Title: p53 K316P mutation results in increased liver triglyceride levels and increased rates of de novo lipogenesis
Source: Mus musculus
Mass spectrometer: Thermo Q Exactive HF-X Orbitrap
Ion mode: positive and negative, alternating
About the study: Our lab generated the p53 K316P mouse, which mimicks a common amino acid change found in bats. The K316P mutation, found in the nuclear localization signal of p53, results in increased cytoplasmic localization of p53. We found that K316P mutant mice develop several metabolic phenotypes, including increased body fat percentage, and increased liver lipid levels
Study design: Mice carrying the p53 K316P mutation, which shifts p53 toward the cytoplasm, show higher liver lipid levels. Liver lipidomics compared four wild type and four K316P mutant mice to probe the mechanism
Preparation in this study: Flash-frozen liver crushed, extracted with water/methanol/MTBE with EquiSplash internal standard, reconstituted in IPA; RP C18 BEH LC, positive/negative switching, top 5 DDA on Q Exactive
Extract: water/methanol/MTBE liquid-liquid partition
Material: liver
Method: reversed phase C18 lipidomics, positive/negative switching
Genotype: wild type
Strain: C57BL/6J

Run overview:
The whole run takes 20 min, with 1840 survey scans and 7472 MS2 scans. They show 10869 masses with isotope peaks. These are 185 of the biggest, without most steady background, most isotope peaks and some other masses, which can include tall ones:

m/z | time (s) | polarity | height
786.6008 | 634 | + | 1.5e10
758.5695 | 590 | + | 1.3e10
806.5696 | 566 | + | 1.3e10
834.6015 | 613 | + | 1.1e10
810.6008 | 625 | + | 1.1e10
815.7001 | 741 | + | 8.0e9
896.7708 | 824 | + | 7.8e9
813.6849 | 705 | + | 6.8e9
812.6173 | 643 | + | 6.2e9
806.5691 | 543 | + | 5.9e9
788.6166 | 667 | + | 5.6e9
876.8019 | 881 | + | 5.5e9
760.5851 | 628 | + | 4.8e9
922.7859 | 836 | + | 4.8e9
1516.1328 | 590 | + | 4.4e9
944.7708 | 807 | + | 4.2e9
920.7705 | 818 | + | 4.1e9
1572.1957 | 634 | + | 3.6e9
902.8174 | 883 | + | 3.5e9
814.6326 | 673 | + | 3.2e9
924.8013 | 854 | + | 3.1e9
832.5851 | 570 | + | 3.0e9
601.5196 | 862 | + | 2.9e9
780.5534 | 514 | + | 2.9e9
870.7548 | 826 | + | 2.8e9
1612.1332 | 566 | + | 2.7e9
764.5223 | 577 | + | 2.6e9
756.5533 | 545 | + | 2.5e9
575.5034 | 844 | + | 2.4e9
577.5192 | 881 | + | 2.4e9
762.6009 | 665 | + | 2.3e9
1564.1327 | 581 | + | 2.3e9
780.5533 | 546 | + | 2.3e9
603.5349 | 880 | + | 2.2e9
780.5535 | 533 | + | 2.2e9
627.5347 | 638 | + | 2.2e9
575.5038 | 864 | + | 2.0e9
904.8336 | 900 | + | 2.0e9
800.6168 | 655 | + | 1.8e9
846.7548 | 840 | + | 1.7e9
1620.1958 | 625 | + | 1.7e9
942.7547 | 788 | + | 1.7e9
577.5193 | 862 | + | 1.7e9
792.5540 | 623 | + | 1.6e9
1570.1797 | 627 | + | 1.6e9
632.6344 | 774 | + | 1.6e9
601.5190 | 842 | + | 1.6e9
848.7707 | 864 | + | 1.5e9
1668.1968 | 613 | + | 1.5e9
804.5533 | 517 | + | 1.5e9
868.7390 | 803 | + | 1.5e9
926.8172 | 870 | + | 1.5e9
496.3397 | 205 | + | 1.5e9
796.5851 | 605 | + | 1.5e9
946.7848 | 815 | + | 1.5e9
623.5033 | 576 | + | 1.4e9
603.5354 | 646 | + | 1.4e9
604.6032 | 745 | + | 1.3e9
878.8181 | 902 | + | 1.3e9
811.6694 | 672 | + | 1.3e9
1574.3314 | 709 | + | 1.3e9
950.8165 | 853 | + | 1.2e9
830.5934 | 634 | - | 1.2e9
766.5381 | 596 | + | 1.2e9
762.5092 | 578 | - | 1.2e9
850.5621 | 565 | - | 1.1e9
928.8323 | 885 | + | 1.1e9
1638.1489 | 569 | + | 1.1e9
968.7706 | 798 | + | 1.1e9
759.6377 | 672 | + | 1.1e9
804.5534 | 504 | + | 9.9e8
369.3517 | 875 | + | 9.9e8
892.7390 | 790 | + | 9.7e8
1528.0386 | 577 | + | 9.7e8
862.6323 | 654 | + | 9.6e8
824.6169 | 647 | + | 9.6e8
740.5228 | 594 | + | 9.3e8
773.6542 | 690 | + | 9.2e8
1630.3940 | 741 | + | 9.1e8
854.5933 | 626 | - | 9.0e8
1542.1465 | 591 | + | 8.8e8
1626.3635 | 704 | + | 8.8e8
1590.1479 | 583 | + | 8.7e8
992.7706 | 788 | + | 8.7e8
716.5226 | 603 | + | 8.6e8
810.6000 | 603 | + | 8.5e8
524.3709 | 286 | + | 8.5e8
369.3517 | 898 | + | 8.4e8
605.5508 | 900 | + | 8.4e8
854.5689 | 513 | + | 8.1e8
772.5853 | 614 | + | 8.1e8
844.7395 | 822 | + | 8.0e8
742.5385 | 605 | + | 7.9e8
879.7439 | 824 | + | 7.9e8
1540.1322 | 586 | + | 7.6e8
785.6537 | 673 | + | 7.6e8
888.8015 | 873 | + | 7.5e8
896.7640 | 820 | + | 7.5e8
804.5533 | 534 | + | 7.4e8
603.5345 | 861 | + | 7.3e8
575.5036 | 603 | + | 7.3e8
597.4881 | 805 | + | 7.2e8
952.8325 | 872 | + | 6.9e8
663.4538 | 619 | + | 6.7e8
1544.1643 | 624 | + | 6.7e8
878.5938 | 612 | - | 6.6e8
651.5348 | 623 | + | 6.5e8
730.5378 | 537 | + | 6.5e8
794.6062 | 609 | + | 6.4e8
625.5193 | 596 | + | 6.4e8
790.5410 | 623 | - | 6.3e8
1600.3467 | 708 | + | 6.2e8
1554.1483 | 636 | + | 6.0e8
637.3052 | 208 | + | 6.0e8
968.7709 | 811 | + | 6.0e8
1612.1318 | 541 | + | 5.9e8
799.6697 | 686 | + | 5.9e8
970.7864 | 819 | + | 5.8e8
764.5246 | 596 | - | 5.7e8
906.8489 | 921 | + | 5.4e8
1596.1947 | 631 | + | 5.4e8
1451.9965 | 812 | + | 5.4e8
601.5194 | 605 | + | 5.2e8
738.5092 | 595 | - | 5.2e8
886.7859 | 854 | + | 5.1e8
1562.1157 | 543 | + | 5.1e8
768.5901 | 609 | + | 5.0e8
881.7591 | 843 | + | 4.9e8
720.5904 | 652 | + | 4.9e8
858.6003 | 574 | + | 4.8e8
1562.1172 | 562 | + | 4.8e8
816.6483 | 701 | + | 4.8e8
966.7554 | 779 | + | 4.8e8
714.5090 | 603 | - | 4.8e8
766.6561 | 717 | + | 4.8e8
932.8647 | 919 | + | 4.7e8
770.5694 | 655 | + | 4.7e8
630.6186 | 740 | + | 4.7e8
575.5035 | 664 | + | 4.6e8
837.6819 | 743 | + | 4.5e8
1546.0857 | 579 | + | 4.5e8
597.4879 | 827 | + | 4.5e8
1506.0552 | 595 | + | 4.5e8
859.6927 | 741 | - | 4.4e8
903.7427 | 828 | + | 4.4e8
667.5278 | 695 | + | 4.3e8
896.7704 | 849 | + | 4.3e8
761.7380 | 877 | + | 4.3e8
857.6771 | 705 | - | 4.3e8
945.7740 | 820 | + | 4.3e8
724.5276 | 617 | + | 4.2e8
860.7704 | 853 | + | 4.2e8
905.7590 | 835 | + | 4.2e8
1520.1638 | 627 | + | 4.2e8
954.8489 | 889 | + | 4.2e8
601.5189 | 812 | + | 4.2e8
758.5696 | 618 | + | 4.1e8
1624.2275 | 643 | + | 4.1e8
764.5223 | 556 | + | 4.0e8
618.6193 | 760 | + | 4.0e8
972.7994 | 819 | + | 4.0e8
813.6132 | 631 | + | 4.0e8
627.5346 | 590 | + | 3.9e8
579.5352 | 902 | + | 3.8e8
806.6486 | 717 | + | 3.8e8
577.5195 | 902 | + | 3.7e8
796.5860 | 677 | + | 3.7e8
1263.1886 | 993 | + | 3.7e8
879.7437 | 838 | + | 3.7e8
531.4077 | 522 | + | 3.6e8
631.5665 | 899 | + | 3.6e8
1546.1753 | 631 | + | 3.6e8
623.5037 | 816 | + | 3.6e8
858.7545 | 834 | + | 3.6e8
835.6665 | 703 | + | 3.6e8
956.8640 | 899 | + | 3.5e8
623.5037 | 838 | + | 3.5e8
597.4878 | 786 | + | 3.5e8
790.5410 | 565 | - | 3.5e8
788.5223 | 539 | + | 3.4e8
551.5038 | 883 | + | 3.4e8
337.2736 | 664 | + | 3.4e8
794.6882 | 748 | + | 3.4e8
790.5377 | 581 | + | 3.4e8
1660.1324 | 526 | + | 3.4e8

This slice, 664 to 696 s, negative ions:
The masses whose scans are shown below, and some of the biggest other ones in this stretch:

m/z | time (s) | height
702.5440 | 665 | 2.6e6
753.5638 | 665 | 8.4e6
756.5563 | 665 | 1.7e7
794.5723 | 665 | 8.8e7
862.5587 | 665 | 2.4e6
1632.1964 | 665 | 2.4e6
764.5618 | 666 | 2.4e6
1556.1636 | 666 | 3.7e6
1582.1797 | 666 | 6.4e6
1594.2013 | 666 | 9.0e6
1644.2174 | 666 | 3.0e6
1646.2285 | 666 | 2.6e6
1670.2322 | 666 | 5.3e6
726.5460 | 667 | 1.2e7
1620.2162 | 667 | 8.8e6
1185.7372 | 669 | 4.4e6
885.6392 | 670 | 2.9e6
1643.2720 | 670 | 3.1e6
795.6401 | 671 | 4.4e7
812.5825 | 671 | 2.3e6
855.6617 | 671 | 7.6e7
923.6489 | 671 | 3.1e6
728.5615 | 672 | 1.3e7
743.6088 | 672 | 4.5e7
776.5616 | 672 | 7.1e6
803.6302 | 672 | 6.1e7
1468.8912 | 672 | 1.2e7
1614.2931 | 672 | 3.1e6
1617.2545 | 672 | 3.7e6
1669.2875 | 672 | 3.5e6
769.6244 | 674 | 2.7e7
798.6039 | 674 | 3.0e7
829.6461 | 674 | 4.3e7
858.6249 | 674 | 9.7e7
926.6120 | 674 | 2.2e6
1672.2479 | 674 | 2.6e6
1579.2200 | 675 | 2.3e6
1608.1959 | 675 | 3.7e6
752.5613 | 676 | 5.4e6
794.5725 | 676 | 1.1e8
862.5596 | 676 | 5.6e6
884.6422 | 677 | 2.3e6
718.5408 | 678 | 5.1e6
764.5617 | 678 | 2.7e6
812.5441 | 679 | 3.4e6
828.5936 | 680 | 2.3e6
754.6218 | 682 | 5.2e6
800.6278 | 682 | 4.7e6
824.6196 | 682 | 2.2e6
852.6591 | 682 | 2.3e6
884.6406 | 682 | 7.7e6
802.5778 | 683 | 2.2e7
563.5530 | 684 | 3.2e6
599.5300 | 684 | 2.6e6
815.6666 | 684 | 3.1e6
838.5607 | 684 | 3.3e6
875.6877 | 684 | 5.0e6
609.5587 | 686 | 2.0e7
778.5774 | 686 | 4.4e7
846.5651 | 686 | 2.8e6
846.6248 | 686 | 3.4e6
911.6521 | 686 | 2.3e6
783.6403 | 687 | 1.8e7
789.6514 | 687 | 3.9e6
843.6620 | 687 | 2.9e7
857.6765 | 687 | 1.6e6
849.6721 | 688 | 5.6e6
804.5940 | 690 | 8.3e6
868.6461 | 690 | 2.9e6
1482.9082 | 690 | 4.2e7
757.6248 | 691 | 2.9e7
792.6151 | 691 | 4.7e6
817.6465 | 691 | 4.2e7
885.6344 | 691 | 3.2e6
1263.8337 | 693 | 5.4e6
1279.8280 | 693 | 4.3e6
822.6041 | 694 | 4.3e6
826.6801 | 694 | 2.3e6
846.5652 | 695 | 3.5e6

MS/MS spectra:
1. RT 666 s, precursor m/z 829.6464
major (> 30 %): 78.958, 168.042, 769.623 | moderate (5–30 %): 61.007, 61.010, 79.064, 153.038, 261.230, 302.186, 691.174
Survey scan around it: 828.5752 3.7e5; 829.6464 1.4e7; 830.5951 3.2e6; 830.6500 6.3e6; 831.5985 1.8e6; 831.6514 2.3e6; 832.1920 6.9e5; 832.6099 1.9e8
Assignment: Fragments are those of a sphingomyelin. Mass fits SM 40:2;O2, C45H89N2O6P, as [M+HCOO]-. Only the total of carbons and double bonds is known.
Fragment ions:
- 168.042 C8H8O4-•
- 769.623 C44H86N2O6P-

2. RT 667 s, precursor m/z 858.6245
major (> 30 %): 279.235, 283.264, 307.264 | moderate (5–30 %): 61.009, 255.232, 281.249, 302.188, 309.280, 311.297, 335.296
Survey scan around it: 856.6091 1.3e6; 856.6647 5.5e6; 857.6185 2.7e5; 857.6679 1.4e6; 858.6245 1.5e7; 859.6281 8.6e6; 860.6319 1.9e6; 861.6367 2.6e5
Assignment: Tentative composition C47H89NO10P-.

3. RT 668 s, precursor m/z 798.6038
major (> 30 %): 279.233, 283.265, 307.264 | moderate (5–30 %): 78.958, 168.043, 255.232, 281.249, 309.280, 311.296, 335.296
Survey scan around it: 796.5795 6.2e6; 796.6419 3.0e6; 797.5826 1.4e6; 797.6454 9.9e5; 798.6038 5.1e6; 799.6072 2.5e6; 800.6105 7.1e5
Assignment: Likely formula C45H86NO8P ([M-H]-, ion C45H85NO8P-). (p = 0.97). Likely class: Glycerophospholipids.
Ranked candidates for C45H86NO8P [M-H]-:
- CCCCCC=CCC=CCCCCCCCCCC(=O)OC(COC(=O)CCCCCCCCCCCCCCCCC)COP(=O)(O)OCCN(C)C 0.18
- CCCCCC=CCC=CCCCCCCCCCC(=O)OCC(COP(=O)(O)OCCN(C)C)OC(=O)CCCCCCCCCCCCCCCCC 0.11
- none of these 0.71
Fragment ions:
- 168.043 C8H8O4-•
- 279.233 C18H31O2-
- 281.249 C18H33O2-
- 283.265 C18H35O2-
- 307.264 C20H35O2-
- 309.280 C20H37O2-
- 311.296 C20H39O2-
- 335.296 C22H39O2-

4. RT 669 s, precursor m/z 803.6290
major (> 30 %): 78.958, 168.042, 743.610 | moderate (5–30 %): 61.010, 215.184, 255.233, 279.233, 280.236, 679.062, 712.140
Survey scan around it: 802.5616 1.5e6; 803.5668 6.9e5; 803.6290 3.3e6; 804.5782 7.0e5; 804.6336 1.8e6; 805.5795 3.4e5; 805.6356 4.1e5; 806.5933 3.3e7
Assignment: Lipid: SM 38:1;O2 (C43H87N2O6P, [M+HCOO]-).
Fragment ions:
- 255.233 C16H31O2-
- 279.233 C18H31O2-
- 743.610 C42H84N2O6P-

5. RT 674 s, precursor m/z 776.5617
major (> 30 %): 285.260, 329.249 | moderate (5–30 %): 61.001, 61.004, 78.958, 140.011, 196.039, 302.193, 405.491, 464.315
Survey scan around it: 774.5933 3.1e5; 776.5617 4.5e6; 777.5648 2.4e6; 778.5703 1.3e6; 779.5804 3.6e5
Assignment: Likely formula C45H80NO7P ([M-H]-, ion C45H79NO7P-). (p = 0.93). Likely class: Glycerophospholipids.
Fragment ions:
- 140.011 C6H4O4-•
- 196.039 C5H11NO5P-
- 285.260 C21H33-
- 302.193 C22H24N-
- 329.249 C22H33O2-
- 464.315 C23H47NO6P-

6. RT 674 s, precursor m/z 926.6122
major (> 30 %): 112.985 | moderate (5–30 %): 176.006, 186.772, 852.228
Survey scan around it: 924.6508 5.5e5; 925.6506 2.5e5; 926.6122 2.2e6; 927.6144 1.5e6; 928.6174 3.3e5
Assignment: Tentative composition C48H90NNaO12P-. This ion alone may not settle the call.

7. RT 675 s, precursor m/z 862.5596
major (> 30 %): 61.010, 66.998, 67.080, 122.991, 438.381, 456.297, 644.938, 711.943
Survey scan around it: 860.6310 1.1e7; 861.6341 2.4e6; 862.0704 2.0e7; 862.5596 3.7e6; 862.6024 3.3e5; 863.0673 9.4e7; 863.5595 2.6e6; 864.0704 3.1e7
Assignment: Tentative composition C46H82NNaO10P-. This ion alone may not settle the call. Much of the strong signal is not assigned to this ion. The spectrum may be mixed.

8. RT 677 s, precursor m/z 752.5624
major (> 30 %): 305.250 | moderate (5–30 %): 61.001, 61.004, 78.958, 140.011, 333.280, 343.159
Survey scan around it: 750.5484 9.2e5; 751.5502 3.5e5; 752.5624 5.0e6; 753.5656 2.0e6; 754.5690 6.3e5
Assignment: Likely formula C43H80NO7P ([M-H]-, ion C43H79NO7P-). (p = 0.96). Likely class: Glycerophospholipids.
Fragment ions:
- 305.250 C20H33O2-
- 333.280 C22H37O2-

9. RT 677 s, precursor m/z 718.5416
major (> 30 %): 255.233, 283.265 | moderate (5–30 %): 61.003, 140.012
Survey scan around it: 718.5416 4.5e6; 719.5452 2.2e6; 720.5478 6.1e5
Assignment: Level 3: PE 16:0_18:0 | C39H78NO8P | [M-H]-.
Fragment ions:
- 140.012 C2H7NO4P-
- 255.233 C16H31O2-
- 283.265 C18H35O2-

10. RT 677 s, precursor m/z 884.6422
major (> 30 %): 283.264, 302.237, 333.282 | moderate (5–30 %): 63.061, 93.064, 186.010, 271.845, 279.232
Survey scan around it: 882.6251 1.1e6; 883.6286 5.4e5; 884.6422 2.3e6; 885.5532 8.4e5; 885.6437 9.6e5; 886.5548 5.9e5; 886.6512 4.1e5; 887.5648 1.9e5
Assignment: Ion formula C49H91NO10P-; adduct and structure open. This scan alone may not settle the call.

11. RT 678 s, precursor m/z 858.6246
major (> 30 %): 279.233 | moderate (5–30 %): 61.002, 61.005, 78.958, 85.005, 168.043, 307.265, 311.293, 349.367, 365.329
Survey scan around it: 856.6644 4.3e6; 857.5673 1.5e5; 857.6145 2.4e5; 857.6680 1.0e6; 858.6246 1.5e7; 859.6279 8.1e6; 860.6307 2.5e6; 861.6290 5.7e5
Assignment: Tentative composition C47H89NO10P-. This scan alone may not settle the call.

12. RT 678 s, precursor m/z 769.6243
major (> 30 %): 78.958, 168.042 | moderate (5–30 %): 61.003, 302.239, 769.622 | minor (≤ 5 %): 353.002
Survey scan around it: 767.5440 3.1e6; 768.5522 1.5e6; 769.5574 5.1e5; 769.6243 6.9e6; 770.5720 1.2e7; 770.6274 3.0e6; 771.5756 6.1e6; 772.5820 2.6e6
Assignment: Comes out with scan 1, whose fragments include this mass, so it may be a piece broken off in the ion source. Without that clue: Tentative composition C44H86N2O6P-. This ion alone may not settle the call.

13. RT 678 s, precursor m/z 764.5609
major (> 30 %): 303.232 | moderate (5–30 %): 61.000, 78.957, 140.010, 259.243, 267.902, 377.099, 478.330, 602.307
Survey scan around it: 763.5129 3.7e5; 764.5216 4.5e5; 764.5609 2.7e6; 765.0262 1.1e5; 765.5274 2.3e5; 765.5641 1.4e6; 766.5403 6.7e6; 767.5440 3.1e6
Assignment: Tentative composition C44H79NO7P-. This scan alone may not settle the call.

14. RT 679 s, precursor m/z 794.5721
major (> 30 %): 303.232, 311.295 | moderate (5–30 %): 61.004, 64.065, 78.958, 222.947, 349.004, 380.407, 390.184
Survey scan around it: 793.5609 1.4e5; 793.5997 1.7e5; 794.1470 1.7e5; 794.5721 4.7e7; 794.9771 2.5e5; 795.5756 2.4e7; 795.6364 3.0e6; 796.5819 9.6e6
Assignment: Ion formula C45H81NO8P-; adduct and structure open. This scan alone may not settle the call.

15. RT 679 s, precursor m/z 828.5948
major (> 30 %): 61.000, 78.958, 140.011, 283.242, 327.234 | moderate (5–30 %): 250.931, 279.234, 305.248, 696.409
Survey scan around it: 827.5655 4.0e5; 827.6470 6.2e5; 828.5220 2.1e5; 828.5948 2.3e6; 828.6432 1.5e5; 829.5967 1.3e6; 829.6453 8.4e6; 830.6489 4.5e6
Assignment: Tentative composition C49H83NO7P-. This scan alone may not settle the call.

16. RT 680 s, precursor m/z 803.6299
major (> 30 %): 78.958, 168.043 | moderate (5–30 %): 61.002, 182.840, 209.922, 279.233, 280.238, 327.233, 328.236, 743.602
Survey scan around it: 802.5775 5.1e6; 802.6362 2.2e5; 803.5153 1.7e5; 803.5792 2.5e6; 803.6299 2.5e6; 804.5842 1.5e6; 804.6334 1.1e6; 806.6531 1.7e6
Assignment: Tentative composition C44H88N2O8P-. This scan alone may not settle the call. The spectrum may be mixed.

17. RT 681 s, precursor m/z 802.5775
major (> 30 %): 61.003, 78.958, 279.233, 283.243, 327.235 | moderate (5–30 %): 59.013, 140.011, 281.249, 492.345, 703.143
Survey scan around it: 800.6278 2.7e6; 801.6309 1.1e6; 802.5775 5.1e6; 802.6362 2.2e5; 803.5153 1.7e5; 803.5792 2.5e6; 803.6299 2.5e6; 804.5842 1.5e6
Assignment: Tentatively the lipid PE O-42:7 (C47H82NO7P, [M-H]-).

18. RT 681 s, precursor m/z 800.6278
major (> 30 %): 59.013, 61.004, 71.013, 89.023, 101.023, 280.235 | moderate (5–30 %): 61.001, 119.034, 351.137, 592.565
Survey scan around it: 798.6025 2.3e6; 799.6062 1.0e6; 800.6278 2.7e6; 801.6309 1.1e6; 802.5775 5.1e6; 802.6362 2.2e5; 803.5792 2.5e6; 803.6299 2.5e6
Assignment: Ion formula C45H86NO10-; adduct and structure open. This ion alone may not settle the call.

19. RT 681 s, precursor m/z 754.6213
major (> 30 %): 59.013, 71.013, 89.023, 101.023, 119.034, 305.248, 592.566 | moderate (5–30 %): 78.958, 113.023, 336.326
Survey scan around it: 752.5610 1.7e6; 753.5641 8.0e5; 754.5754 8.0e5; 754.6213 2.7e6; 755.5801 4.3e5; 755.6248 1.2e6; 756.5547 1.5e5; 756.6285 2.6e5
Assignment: Ion formula C44H84NO8-; adduct and structure open.

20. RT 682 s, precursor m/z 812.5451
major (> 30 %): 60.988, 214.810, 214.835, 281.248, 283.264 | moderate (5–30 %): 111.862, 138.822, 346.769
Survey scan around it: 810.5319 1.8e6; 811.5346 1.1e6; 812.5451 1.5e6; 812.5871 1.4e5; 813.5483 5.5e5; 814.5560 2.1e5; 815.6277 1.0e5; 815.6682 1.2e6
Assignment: Tentative composition C44H79NO10P-. Much of the strong signal is not assigned to this ion.

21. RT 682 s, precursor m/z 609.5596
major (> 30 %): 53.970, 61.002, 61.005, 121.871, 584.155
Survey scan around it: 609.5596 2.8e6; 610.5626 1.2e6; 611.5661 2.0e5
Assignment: Tentative composition C37H73N2O4-. This ion alone may not settle the call.

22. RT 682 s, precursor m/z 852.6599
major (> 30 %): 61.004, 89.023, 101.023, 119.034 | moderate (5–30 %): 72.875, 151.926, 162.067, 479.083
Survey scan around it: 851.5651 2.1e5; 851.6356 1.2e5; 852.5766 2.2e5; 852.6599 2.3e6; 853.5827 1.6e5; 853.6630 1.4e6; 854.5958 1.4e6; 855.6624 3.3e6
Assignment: Tentative composition C49H90NO10-. This ion alone may not settle the call.

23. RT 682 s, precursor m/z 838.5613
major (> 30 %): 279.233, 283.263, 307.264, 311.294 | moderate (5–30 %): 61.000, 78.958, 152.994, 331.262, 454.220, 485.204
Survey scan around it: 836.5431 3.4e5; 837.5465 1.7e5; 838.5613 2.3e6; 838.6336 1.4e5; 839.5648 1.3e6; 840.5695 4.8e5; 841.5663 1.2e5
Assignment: Tentative composition C44H82NNaO10P-. This ion alone may not settle the call. (p = 0.76).
Fragment ions:
- 152.994 CH7NaO5P-
- 279.233 C18H31O2-
- 307.264 C18H36NaO2-
- 331.262 C20H36NaO2-

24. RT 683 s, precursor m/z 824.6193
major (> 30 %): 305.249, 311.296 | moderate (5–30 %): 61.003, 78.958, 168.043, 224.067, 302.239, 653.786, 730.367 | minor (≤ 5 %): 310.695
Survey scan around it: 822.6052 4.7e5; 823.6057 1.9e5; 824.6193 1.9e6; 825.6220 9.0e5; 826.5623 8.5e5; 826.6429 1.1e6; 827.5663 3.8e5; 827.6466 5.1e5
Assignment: Ion formula C47H87NO8P-; adduct and structure open. This ion alone may not settle the call. (p = 0.91).
Fragment ions:
- 168.043 C4H11NO4P-
- 305.249 C20H33O2-
- 311.296 C20H39O2-

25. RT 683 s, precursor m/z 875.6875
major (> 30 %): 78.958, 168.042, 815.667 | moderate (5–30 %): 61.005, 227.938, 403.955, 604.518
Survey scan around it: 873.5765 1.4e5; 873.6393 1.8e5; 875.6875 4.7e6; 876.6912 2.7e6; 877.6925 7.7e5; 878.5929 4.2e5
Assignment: Tentative composition C48H96N2O9P-.

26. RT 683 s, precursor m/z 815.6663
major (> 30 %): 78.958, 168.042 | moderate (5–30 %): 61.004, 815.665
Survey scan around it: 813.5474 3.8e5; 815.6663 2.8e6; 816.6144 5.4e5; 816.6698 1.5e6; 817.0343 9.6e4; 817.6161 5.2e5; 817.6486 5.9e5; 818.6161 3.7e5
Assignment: Elutes with scan 25, which has this ion among its fragments, so it may be a piece broken off in the ion source. From this scan alone: Tentative composition C46H92N2O7P-. This ion alone may not settle the call.

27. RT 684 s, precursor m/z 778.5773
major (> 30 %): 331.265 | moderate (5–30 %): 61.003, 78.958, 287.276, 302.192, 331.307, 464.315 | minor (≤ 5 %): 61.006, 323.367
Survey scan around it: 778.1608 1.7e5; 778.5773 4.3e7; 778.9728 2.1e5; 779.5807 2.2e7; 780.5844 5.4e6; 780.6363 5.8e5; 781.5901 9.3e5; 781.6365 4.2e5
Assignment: Likely formula C45H82NO7P ([M-H]-, ion C45H81NO7P-). (p = 0.96). Likely class: Glycerophospholipids.
Fragment ions:
- 287.276 C21H35-
- 302.192 C22H24N-
- 331.265 C22H35O2-
- 464.315 C23H47NO6P-

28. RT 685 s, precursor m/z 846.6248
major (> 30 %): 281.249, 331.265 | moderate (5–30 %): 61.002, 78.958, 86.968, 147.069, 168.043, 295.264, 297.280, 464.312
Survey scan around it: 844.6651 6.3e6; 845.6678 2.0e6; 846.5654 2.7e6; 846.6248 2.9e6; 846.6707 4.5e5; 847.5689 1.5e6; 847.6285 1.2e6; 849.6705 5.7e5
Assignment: Ion formula C46H89NO10P-; adduct and structure open. (p = 0.95) Likely class: Glycerophospholipids. This scan alone may not settle the call. The spectrum may be mixed.
Fragment ions:
- 168.043 C4H11NO4P-
- 281.249 C18H33O2-
- 297.280 C19H37O2-
- 331.265 C22H35O2-

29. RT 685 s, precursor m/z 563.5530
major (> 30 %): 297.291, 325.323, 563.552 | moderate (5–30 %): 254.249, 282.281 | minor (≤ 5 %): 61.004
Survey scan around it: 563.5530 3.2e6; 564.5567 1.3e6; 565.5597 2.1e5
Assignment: Comes out with scan 21, and the two masses fit one molecule, C36H72N2O2, as [M+HCOO]- there and [M-H]- here. The ion is then C36H71N2O2-.
Ranked candidates for C36H72N2O2 [M-H]-:
- N-[2-(hexadecanoylamino)ethyl]octadecanamide, CCCCCCCCCCCCCCCCCC(=O)NCCNC(=O)CCCCCCCCCCCCCCC 0.46
- none of these 0.54
Fragment ions:
- 282.281 C18H36NO-
- 297.291 C18H37N2O-
- 325.323 C20H41N2O-
- 563.552 precursor

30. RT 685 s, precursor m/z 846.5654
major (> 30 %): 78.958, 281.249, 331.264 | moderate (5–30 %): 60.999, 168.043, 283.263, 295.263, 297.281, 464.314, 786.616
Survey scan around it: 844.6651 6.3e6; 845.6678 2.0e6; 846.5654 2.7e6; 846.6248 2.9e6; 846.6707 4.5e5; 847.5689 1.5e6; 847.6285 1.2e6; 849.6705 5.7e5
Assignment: Comes out with scan 27, and the two masses fit one molecule, C45H82NO7P, as [M-H]- there and [M-H+HCOONa]- here. Likely the lipid PE O-40:5 (C45H82NO7P, [M-H+HCOONa]-). This ion alone may not settle the call. (p = 0.84) The spectrum may be mixed.
Fragment ions:
- 281.249 C18H33O2-
- 295.263 C17H36NaO2-
- 297.281 C19H37O2-
- 331.264 C22H35O2-
- 464.314 C21H48NNaO6P-

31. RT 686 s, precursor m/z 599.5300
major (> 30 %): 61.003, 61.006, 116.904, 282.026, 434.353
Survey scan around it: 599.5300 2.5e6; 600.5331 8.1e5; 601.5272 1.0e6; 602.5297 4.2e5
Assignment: Appears at about the same time as scan 29, and together they fit one molecule, C36H72N2O2, as [M-H]- there and [M+Cl]- here. That would make the ion C36H72ClN2O2-.

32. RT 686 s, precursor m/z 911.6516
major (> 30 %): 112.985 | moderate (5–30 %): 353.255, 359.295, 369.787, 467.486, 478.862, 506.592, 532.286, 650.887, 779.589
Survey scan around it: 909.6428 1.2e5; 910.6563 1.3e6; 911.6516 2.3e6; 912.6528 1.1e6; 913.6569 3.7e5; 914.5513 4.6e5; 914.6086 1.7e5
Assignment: Tentative composition C48H93N2NaO10P-. This ion alone may not settle the call.

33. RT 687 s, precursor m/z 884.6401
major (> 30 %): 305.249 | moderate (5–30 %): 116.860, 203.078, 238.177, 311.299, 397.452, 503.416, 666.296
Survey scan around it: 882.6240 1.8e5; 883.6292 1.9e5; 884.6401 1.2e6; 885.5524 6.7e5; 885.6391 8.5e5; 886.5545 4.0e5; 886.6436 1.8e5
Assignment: Tentative composition C49H91NO10P-.

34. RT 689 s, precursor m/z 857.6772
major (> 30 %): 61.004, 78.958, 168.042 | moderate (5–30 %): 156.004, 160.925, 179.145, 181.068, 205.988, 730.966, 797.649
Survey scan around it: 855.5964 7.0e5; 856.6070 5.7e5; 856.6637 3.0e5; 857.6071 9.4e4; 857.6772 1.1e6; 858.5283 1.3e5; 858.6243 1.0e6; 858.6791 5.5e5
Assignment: Ion formula C48H94N2O8P-; adduct and structure open. This scan alone may not settle the call.

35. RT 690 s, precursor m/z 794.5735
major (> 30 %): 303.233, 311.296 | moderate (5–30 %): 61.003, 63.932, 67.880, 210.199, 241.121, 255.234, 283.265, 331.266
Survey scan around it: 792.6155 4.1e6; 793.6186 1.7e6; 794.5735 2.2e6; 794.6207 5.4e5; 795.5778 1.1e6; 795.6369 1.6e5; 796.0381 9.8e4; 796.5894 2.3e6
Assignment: Likely formula C45H82NO8P ([M-H]-, ion C45H81NO8P-). (p = 0.85). Likely class: Glycerophospholipids.
Fragment ions:
- 241.121 C9H22O5P-
- 255.234 C16H31O2-
- 283.265 C18H35O2-
- 303.233 C20H31O2-
- 311.296 C20H39O2-
- 331.266 C22H35O2-

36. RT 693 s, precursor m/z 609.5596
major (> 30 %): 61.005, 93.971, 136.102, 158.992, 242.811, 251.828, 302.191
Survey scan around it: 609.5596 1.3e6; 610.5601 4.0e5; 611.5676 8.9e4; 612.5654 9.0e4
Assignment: Elutes with scan 29, and together they fit one molecule, C36H72N2O2, as [M-H]- there and [M+HCOO]- here. The ion is then C37H73N2O4-.

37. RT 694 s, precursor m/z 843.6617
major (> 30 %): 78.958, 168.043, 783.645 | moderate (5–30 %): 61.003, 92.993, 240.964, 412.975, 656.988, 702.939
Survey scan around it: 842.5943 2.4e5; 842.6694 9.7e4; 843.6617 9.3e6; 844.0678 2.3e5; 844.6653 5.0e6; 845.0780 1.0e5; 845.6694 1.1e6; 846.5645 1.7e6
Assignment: Fragments are those of a sphingomyelin. Mass fits SM 41:2;O2, C46H91N2O6P, as [M+HCOO]-.
Fragment ions:
- 168.043 C8H8O4-•

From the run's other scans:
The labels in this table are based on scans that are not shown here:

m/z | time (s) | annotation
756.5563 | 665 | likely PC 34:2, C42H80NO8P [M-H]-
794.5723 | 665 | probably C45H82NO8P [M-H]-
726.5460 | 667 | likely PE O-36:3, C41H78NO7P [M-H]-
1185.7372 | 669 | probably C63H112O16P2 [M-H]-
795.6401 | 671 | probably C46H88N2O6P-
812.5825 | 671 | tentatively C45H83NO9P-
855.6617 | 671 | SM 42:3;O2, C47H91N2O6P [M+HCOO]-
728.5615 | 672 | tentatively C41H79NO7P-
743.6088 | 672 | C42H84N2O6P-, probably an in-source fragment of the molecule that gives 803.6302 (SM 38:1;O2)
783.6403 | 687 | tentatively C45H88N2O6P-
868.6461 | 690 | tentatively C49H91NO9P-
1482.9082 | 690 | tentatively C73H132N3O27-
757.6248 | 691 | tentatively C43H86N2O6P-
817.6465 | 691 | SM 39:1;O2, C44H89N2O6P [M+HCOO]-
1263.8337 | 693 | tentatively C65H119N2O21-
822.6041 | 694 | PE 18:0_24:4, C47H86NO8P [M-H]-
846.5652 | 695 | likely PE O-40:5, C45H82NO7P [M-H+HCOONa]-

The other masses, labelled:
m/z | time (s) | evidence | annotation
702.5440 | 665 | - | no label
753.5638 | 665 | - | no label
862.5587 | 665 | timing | probably [M-H+HCOONa]- of the molecule that gives 794.5723 (C45H82NO8P)
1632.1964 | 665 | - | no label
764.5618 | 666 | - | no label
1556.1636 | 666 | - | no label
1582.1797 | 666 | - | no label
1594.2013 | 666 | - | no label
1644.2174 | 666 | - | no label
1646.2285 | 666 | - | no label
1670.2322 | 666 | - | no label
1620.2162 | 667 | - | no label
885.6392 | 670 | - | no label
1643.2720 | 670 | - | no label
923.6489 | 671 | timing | probably [M+HCOO+HCOONa]- of the molecule that gives 855.6617 (SM 42:3;O2)
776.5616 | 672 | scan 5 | probably C45H80NO7P [M-H]-
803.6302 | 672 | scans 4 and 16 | SM 38:1;O2, C43H87N2O6P [M+HCOO]-
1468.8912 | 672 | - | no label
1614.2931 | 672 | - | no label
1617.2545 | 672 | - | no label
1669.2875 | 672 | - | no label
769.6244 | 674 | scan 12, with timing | C44H86N2O6P-, probably an in-source fragment of the molecule that gives 829.6461 (SM 40:2;O2)
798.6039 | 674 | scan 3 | probably C45H86NO8P [M-H]-
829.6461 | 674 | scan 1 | SM 40:2;O2, C45H89N2O6P [M+HCOO]-
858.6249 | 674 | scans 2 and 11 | tentatively C47H89NO10P-
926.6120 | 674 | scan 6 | tentatively C48H90NNaO12P-
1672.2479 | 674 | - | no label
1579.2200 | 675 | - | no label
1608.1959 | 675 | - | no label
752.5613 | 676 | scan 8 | probably C43H80NO7P [M-H]-
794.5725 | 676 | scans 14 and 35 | probably C45H82NO8P [M-H]-
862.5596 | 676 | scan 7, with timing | probably [M-H+HCOONa]- of the molecule that gives 794.5725 (C45H82NO8P)
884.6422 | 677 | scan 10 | probably C49H91NO10P-
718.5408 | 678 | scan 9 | PE 16:0_18:0, C39H78NO8P [M-H]-
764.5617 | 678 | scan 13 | tentatively C44H79NO7P-
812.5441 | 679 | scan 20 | tentatively C44H79NO10P- (the spectrum may be mixed)
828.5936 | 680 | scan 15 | tentatively C49H83NO7P-
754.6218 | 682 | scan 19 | probably C44H84NO8-
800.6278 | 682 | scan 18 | probably C45H86NO10-
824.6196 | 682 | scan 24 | probably C47H87NO8P-
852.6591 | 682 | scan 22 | tentatively C49H90NO10-
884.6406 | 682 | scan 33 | tentatively C49H91NO10P-
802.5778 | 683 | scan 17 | tentatively PE O-42:7, C47H82NO7P [M-H]-
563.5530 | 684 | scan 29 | probably C36H72N2O2 [M-H]-
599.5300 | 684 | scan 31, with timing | probably [M+Cl]- of the molecule that gives 563.5530 (C36H72N2O2)
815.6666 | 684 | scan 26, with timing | C46H92N2O7P-, probably an in-source fragment of the molecule that gives 875.6877 (tentatively C48H96N2O9P-)
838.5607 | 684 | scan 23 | tentatively C44H82NNaO10P-
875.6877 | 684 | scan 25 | tentatively C48H96N2O9P-
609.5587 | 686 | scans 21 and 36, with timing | probably [M+HCOO]- of the molecule that gives 563.5530 (C36H72N2O2)
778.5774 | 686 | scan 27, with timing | probably [M-H]- of the molecule that gives 846.5651 (likely PE O-40:5)
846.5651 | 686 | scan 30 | likely PE O-40:5, C45H82NO7P [M-H+HCOONa]- (the spectrum may be mixed)
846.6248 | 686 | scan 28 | probably C46H89NO10P- (the spectrum may be mixed)
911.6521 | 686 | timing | probably [M+HCOO+HCOONa]- of the molecule that gives 843.6620 (SM 41:2;O2)
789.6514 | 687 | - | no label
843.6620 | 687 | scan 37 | SM 41:2;O2, C46H91N2O6P [M+HCOO]-
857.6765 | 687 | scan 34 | probably C48H94N2O8P-
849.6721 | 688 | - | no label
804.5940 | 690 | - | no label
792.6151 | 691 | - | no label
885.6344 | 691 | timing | probably [M+HCOO+HCOONa]- of the molecule that gives 817.6465 (SM 39:1;O2)
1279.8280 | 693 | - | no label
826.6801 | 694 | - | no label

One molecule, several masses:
- At 665 s, 2 masses probably come from one molecule, C45H82NO8P: 794.5723 [M-H]- and 862.5587 [M-H+HCOONa]-.
- At 671 s, 2 masses probably come from one molecule, SM 42:3;O2 (C47H91N2O6P): 855.6617 [M+HCOO]- and 923.6489 [M+HCOO+HCOONa]-.
- At 672 s, 2 masses probably come from one molecule, SM 38:1;O2 (C43H87N2O6P): 803.6302 [M+HCOO]- and 743.6088 fragment.
- At 674 s, 2 masses probably come from one molecule, SM 40:2;O2 (C45H89N2O6P): 829.6461 [M+HCOO]- and 769.6244 fragment.
- At 676 s, 2 masses probably come from one molecule, C45H82NO8P: 794.5725 [M-H]- and 862.5596 [M-H+HCOONa]-.
- At 684 s, 3 masses probably come from one molecule, C36H72N2O2: 563.5530 [M-H]-, 609.5587 [M+HCOO]- and 599.5300 [M+Cl]-.
- At 686 s, 2 masses probably come from one molecule, likely PE O-40:5 (C45H82NO7P): 846.5651 [M-H+HCOONa]- and 778.5774 [M-H]-.
- At 687 s, 2 masses probably come from one molecule, SM 41:2;O2 (C46H91N2O6P): 843.6620 [M+HCOO]- and 911.6521 [M+HCOO+HCOONa]-.
- At 691 s, 2 masses probably come from one molecule, SM 39:1;O2 (C44H89N2O6P): 817.6465 [M+HCOO]- and 885.6344 [M+HCOO+HCOONa]-.